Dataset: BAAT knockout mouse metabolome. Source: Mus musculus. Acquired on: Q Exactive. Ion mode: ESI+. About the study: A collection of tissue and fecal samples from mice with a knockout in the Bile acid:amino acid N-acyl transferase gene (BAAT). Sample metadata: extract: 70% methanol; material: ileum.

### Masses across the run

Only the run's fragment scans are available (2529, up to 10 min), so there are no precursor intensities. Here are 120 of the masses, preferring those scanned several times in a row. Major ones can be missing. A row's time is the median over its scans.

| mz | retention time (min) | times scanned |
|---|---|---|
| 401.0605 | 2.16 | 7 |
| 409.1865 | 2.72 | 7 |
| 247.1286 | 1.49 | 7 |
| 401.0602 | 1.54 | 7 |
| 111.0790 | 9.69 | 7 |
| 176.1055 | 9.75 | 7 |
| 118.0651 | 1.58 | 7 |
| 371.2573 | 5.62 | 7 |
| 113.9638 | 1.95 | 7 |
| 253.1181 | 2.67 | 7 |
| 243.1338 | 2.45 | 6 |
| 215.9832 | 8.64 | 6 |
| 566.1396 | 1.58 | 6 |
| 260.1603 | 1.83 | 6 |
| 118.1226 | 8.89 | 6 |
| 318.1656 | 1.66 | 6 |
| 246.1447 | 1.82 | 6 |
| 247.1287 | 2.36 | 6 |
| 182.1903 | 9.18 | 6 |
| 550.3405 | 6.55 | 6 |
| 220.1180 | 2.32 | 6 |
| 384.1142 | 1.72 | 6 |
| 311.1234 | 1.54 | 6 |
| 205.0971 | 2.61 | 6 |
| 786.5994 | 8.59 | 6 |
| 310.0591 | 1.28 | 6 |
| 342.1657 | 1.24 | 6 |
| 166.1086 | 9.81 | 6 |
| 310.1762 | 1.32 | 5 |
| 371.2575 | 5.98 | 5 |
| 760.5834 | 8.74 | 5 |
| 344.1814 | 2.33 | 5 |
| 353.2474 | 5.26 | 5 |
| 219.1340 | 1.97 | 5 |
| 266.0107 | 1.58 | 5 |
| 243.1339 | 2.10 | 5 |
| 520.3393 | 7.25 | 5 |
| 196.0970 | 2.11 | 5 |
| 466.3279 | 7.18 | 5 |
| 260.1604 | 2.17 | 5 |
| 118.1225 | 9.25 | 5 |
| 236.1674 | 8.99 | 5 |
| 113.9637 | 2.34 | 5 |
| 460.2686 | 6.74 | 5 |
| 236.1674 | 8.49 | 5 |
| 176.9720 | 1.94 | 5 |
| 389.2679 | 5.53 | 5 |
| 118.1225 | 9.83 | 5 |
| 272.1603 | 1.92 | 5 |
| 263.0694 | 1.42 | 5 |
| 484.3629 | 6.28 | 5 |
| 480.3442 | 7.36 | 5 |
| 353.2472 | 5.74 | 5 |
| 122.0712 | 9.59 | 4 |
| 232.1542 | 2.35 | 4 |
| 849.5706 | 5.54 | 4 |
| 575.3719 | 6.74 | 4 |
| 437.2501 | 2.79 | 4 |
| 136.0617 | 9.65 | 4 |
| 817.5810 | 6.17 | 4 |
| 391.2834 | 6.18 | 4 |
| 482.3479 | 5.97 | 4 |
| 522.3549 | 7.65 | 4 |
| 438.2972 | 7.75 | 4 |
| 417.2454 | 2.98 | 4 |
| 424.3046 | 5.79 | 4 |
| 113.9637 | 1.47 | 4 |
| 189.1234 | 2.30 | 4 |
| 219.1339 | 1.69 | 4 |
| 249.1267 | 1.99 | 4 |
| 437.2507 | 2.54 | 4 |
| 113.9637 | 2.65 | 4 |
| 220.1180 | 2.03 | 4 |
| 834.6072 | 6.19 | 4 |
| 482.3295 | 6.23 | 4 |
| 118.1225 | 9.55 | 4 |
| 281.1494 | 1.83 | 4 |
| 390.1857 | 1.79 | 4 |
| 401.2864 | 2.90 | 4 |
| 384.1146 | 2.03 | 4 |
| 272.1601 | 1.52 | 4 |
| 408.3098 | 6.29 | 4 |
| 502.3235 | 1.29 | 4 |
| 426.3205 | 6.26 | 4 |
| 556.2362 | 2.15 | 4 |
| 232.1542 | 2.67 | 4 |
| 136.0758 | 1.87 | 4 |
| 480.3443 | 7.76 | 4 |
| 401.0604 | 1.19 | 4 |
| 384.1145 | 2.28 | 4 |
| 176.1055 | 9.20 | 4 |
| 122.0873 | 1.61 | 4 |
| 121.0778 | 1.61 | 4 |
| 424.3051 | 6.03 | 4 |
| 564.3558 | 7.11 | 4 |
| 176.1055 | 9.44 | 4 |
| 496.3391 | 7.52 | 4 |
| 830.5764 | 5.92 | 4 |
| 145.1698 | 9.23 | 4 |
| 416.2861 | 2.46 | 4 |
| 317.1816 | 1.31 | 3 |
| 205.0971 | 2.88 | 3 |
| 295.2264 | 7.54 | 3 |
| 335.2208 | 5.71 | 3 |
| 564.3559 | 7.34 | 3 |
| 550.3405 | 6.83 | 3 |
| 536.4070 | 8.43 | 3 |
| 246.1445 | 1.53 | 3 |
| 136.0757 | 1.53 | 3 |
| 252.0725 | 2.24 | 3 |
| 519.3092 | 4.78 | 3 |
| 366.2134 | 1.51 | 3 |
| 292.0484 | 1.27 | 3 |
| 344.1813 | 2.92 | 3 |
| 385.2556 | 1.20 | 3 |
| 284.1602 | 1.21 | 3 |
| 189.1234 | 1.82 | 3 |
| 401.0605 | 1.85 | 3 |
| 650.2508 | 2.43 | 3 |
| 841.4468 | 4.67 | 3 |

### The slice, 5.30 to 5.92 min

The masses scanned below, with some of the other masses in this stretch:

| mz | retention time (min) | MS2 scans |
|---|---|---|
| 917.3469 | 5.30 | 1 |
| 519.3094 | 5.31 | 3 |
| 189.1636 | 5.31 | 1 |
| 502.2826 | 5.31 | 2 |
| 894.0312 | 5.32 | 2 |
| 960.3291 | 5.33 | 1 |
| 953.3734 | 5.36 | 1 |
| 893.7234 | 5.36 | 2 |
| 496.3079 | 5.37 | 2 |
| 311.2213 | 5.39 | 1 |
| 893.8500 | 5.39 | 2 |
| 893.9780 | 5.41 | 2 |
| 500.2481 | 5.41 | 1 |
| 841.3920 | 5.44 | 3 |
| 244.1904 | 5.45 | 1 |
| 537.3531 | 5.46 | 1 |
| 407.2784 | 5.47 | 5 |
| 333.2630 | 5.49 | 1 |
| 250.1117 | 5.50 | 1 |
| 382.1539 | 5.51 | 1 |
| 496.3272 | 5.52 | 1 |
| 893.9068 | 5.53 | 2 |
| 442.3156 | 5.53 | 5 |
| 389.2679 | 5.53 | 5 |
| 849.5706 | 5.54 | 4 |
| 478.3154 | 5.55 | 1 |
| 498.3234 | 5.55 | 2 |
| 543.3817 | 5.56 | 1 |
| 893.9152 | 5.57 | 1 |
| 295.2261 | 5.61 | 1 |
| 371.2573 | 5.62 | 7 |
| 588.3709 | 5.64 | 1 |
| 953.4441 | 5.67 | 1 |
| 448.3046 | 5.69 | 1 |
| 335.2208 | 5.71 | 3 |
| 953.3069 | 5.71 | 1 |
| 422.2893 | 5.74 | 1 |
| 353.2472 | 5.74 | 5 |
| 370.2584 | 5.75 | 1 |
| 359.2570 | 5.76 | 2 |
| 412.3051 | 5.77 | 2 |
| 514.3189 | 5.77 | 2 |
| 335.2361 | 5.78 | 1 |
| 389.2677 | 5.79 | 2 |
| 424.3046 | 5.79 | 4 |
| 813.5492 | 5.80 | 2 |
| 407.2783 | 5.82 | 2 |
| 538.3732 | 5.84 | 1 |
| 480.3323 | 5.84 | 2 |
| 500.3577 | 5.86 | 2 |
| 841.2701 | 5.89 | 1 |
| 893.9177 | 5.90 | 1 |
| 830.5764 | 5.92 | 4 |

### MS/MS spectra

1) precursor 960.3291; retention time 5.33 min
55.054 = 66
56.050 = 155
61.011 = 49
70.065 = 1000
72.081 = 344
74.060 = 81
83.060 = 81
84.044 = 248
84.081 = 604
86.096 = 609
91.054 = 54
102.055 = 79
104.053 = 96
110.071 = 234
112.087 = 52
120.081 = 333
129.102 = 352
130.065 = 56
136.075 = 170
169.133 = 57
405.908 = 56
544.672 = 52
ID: Fragments with one fitting formula: 129.102 C6H13N2O+, 86.096 C5H12N+, 84.081 C5H10N+, 72.081 C4H10N+, 70.065 C4H8N+. Possible markers: 86.096 (leucine or isoleucine immonium), 84.081 (lysine or pipecolate immonium), 70.065 (proline immonium).

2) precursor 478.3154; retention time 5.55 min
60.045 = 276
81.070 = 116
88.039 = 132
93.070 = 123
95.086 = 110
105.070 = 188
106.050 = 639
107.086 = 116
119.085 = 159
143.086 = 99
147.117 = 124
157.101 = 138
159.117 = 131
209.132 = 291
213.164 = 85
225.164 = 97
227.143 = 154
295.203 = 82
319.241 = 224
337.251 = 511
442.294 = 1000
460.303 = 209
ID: Ser-CA, C27H45NO7, [M+H-H2O]+, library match (level 2). SMILES CC(CCC(=O)NC(CO)C(=O)O)C1CCC2C3C(O)CC4CC(O)CCC4(C)C3CC(O)C12C

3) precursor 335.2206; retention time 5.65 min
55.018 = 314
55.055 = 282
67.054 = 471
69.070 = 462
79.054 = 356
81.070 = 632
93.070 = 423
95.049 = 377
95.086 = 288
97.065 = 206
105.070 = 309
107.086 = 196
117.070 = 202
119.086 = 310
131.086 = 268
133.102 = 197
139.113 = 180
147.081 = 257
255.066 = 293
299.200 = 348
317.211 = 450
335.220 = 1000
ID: Composition C20H31O4+; not identified further. Estimated probability 1.00.

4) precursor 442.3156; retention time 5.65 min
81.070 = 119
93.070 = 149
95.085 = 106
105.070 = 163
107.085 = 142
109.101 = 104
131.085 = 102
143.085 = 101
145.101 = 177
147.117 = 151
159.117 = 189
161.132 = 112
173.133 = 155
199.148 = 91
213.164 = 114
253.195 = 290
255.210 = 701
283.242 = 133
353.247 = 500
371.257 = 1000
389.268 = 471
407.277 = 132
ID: Likely formula C24H40O6 ([M+NH4]+, ion C24H44NO6+). Estimated probability 0.96.
Chance of each structure for C24H40O6 [M+NH4]+:
1b,3a,7b-Trihydroxy-5b-cholanoic acid, CC12CCC3C(C(O)CC4CC(O)CC(O)C43C)C1CCC2C(O)CCCC(=O)O (0.05)
CC(CC(O)C(=O)O)C1CC(O)C2C3C(O)CC4CC(O)CCC4(C)C3CCC12C (0.04)
CC(C(O)CC(=O)O)C1CCC2C3C(O)CC4CC(O)CCC4(C)C3CC(O)C12C (0.03)
other (0.88)

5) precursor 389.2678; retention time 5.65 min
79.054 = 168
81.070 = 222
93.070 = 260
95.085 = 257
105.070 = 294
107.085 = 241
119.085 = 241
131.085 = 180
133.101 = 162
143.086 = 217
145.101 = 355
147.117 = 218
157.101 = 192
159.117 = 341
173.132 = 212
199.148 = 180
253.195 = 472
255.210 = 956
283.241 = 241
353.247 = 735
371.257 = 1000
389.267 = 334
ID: Appears at about the same time as scan 4, and together they fit one molecule, C24H40O6, as [M+NH4]+ there and [M+H-2H2O]+ here. The ion is then C24H37O4+.

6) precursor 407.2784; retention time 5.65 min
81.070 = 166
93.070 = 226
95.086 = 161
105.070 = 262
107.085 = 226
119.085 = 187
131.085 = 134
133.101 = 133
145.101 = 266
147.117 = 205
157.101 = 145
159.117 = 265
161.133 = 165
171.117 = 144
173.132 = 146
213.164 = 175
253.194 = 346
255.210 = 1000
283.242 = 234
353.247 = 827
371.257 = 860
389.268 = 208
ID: Appears at about the same time as scan 4, and the two masses fit one molecule, C24H40O6, as [M+NH4]+ there and [M+H-H2O]+ here. The ion is then C24H39O5+.

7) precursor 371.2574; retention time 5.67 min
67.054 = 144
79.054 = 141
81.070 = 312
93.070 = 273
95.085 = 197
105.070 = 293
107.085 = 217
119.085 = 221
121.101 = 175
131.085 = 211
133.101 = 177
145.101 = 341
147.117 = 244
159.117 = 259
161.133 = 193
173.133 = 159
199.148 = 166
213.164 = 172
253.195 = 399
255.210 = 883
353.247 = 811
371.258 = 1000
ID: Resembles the [M+H]+ spectrum of Resibufogenin (CC12CCC(O)CC1CCC1C2CCC2(C)C(c3ccc(=O)oc3)CC3OC312, m/z 385.2373); the precursor differs by +H2 -O. Formula C24H34O3, [M+H]+. The scaffold is a hypothesis.

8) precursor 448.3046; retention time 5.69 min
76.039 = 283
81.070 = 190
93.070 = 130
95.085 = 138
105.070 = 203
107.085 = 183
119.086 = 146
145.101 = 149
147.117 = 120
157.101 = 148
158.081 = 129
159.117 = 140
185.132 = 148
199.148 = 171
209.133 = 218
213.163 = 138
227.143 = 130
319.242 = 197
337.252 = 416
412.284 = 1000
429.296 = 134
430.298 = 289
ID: C26H43NO6, seen as [M+H-H2O]+. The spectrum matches glycocholic acid, CC(CCC(O)=NCC(=O)O)C1CCC2C3C(O)CC4CC(O)CCC4(C)C3CC(O)C12C (MSI level 2).

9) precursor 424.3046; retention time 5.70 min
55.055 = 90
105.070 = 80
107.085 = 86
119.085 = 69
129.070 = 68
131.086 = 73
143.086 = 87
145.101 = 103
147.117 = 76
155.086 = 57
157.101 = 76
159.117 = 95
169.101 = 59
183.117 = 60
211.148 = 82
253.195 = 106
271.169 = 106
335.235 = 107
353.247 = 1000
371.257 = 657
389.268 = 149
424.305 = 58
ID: C24H38O5, [M+NH4]+: 3-Dehydrocholic acid or an isomer (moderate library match). C1CC2C3C(O)CC4CC(=O)CCC4(C)C3CC(O)C2(C)C1C(C)CCC(=O)O

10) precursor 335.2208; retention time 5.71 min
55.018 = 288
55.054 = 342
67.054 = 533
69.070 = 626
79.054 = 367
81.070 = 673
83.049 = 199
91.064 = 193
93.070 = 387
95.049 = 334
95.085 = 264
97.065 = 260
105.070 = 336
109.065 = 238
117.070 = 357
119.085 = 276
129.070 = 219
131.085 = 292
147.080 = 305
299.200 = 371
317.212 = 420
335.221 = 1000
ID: Composition C20H31O4+; not identified further. Estimated probability 1.00.

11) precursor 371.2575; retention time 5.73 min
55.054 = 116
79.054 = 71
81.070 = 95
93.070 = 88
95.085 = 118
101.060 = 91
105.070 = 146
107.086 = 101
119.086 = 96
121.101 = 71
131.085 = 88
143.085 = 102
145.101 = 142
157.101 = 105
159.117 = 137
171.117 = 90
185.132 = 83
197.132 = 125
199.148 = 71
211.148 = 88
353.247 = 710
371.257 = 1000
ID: Composition C24H35O3+; not identified further. Possibly formed in the source. Estimated probability 1.00.

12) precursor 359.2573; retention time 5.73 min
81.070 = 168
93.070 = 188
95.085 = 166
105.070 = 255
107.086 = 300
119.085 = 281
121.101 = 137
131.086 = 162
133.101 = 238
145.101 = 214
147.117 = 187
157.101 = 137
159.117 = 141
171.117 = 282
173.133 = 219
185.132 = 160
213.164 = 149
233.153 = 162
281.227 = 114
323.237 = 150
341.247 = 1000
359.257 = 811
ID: Composition C23H35O3+; not identified further. Estimated probability 1.00. Likely class: Steroids and steroid derivatives.

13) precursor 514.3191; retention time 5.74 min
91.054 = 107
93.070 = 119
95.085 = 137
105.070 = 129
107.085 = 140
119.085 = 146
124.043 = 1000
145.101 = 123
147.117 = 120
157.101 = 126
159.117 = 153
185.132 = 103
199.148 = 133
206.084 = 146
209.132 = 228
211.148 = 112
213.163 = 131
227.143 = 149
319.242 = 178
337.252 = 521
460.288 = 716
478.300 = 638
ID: Likely formula C27H47NO6S ([M+H]+, ion C27H48NO6S+). Estimated probability 0.95.
Chance of each structure for C27H47NO6S [M+H]+:
CC(CCC(=O)NCCS(C)(=O)=O)C1CCC2C3C(O)CC4CC(O)CCC4(C)C3CC(O)C12C (0.45)
CC(CCC(=O)NCCS(C)(=O)=O)C1CCC2C3C(O)C(O)C4CC(O)CCC4(C)C3CCC12C (in silico) (0.04)
other (0.51)

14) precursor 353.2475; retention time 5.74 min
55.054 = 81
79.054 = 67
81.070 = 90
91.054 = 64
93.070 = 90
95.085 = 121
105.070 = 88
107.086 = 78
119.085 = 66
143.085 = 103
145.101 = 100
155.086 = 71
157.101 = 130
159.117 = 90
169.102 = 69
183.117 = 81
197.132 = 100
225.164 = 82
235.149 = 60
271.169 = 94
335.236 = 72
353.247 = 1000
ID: Composition C24H33O2+; not identified further. Estimated probability 1.00. Likely class: Steroids and steroid derivatives. Possibly formed in the source.

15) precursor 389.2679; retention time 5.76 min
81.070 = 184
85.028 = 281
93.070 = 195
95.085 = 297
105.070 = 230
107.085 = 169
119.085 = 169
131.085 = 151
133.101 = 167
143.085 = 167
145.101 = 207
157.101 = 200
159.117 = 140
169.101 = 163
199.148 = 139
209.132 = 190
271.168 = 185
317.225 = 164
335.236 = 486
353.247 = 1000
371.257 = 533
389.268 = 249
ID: Elutes with scan 9, and together they fit one molecule, C24H38O5, as [M+NH4]+ there and [M+H-H2O]+ here. That would make the ion C24H37O4+.

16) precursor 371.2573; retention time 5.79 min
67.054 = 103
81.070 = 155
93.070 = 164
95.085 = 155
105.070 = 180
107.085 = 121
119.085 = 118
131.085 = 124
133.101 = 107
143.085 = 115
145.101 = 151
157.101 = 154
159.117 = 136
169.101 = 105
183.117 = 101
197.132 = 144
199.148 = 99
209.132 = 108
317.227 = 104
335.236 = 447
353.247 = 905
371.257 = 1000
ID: Composition C24H35O3+; not identified further. Estimated probability 1.00. Likely class: Steroids and steroid derivatives.

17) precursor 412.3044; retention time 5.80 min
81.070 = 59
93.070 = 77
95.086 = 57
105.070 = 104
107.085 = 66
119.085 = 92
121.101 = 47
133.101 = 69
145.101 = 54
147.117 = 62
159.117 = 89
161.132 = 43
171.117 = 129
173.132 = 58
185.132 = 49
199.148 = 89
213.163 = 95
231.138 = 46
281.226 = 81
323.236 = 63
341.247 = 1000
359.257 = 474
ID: Composition C23H42NO5+; not identified further. Estimated probability 1.00.

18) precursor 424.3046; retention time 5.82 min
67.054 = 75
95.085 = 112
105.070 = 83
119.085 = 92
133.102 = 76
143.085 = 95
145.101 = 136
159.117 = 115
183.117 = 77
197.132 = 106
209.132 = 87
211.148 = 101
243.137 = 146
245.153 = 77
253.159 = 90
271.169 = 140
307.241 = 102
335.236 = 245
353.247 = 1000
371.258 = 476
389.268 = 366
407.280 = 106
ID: Composition C24H42NO5+; not identified further. Estimated probability 1.00.

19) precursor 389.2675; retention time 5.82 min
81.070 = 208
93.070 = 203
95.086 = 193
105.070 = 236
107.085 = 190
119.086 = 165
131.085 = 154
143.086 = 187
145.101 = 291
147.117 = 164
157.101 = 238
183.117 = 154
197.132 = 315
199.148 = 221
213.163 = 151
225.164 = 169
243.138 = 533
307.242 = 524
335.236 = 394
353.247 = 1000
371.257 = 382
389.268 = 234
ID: Appears at about the same time as scan 9, and together they fit one molecule, C24H38O5, as [M+NH4]+ there and [M+H-H2O]+ here. The ion is then C24H37O4+.

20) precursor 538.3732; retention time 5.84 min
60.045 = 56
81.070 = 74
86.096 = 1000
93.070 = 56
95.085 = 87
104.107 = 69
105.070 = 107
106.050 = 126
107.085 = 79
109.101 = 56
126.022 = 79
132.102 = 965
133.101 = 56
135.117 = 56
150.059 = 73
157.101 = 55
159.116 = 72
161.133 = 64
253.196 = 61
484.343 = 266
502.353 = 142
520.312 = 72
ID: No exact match. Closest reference: Ile/Leu-gMCA, CCC(C)C(NC(=O)CCC(C)C1CCC2C3C(O)C(O)C4CC(O)CCC4(C)C3CCC12C)C(=O)O ([M+H]+ 522.3789), shifted by +15.9949 (+O). So [M+H]+ of C30H51NO7. The formula is firmer than the structure.

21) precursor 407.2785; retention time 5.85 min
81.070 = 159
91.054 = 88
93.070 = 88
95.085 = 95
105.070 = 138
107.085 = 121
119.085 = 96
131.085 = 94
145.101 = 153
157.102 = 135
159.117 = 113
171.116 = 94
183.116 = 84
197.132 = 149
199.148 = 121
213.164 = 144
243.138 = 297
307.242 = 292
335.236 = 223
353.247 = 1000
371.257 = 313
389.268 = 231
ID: Appears at about the same time as scan 9, and the two masses fit one molecule, C24H38O5, as [M+NH4]+ there and [M+H]+ here. From this scan alone: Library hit: 3-alpha-7-beta-12-keto; C24H38O5; [M+H]+; CC(CCC(=O)O)C1CCC2C3C(O)CC4CC(O)CCC4(C)C3CC(=O)C12C. A positional isomer or stereoisomer could give the same spectrum.

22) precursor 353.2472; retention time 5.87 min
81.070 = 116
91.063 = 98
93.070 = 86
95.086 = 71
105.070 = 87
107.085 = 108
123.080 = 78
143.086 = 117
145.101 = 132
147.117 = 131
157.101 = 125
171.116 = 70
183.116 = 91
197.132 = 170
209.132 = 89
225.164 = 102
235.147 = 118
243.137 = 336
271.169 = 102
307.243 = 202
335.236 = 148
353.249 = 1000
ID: Composition C24H33O2+; not identified further. Possibly formed in the source. Estimated probability 1.00.

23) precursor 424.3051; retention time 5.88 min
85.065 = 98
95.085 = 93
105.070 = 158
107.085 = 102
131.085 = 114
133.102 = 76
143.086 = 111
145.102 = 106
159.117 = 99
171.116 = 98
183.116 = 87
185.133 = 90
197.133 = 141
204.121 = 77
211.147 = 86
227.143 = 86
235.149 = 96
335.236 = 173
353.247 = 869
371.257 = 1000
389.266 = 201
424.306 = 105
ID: Appears at about the same time as scan 21, and the two masses fit one molecule, C24H38O5, as [M+H]+ there and [M+NH4]+ here. Without that clue: Formula C24H38O5, ion [M+NH4]+. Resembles 3-Dehydrocholic acid (CC(CCC(=O)O)C1CCC2C3C(O)CC4CC(=O)CCC4(C)C3CC(O)C12C) but not peak for peak; possibly an isomer.

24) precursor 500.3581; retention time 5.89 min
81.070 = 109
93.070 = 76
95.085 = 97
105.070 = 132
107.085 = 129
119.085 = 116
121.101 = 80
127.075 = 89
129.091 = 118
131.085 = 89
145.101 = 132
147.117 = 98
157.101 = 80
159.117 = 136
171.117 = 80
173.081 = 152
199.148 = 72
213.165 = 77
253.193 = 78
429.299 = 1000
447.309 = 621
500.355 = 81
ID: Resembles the [M+NH4]+ spectrum of trihydroxycholestanoic acid (CC(CCCC(C)C1CCC2C3C(O)CC4CC(O)CCC4(C)C3CC(O)C12C)C(=O)O, m/z 468.3684); the precursor differs by +O2. So [M+NH4]+ of C27H46O7. Most simply two more oxygens, position undetermined. The scaffold is a hypothesis.

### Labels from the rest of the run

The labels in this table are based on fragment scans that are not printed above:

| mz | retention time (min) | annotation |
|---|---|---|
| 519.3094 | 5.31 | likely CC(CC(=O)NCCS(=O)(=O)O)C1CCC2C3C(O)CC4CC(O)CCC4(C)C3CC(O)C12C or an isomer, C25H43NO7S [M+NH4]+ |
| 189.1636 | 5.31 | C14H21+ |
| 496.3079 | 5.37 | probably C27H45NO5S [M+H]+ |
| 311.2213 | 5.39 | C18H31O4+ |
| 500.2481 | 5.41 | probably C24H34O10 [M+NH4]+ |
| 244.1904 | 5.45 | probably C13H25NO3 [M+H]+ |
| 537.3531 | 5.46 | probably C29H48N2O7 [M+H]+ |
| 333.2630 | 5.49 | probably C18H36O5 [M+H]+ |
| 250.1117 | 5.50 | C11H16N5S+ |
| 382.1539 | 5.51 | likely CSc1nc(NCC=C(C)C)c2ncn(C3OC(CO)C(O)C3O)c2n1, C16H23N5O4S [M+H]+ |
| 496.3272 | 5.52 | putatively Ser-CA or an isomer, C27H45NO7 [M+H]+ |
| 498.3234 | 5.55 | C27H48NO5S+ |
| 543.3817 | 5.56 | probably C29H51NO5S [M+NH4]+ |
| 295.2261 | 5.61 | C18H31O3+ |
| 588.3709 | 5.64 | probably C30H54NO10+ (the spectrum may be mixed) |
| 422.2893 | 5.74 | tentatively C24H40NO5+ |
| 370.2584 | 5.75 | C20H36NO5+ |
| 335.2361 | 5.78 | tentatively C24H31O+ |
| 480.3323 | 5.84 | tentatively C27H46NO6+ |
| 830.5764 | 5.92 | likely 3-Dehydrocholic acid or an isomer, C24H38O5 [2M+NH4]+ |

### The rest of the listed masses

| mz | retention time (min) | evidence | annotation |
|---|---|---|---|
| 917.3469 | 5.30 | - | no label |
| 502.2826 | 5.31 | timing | probably [M+H]+ of the molecule that gives 519.3094 (C25H43NO7S) |
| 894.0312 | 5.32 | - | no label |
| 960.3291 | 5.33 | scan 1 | no label |
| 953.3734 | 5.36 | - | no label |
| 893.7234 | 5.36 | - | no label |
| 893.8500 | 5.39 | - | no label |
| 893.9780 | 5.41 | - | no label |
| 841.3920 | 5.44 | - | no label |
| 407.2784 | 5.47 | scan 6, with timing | probably [M+H-H2O]+ of the molecule that gives 442.3156 (C24H40O6) |
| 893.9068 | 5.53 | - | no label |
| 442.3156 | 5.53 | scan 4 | probably C24H40O6 [M+NH4]+ |
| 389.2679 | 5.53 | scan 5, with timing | probably [M+H-2H2O]+ of the molecule that gives 442.3156 (C24H40O6) |
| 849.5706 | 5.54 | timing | probably [2M+H]+ of the molecule that gives 442.3156 (C24H40O6) |
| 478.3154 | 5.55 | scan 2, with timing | probably [M+H-H2O]+ of the molecule that gives 496.3272 (putatively Ser-CA or an isomer) |
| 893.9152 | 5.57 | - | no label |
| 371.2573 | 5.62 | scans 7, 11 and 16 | probably C24H34O3 [M+H]+ |
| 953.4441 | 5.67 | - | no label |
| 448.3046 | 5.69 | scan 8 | putatively glycocholic acid, C26H43NO6 [M+H-H2O]+ |
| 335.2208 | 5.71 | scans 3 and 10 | C20H31O4+ |
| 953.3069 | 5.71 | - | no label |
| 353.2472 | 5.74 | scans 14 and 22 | C24H33O2+ |
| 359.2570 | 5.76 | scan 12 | C23H35O3+ |
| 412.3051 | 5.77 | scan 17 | C23H42NO5+ |
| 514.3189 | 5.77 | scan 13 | probably C27H47NO6S [M+H]+ |
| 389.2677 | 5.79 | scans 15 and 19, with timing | probably [M+H-H2O]+ of the molecule that gives 407.2783 (putatively 3-alpha-7-beta-12-keto) |
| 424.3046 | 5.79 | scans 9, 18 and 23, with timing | tentatively 3-Dehydrocholic acid or an isomer, C24H38O5 [M+NH4]+, though it may just be [M+NH4]+ of the molecule that gives 407.2783 (putatively 3-alpha-7-beta-12-keto) |
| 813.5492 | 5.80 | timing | probably [2M+H]+ of the molecule that gives 407.2783 (putatively 3-alpha-7-beta-12-keto) |
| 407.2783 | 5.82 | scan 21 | putatively 3-alpha-7-beta-12-keto, C24H38O5 [M+H]+ |
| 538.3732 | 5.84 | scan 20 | probably C30H51NO7 [M+H]+ |
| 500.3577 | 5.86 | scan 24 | probably C27H46O7 [M+NH4]+ |
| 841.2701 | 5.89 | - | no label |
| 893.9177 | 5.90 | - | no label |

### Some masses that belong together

- At 5.31 min, 2 masses probably come from one molecule, likely CC(CC(=O)NCCS(=O)(=O)O)C1CCC2C3C(O)CC4CC(O)CCC4(C)C3CC(O)C12C or an isomer (C25H43NO7S): 519.3094 [M+NH4]+ and 502.2826 [M+H]+.
- At 5.52 min, 2 masses probably come from one molecule, putatively Ser-CA or an isomer (C27H45NO7): 496.3272 [M+H]+ and 478.3154 [M+H-H2O]+.
- At 5.53 min, 4 masses probably come from one molecule, C24H40O6: 442.3156 [M+NH4]+, 407.2784 [M+H-H2O]+, 389.2679 [M+H-2H2O]+ and 849.5706 [2M+H]+.
- At 5.82 min, 3 masses probably come from one molecule, putatively 3-alpha-7-beta-12-keto (C24H38O5): 407.2783 [M+H]+, 389.2677 [M+H-H2O]+ and 813.5492 [2M+H]+.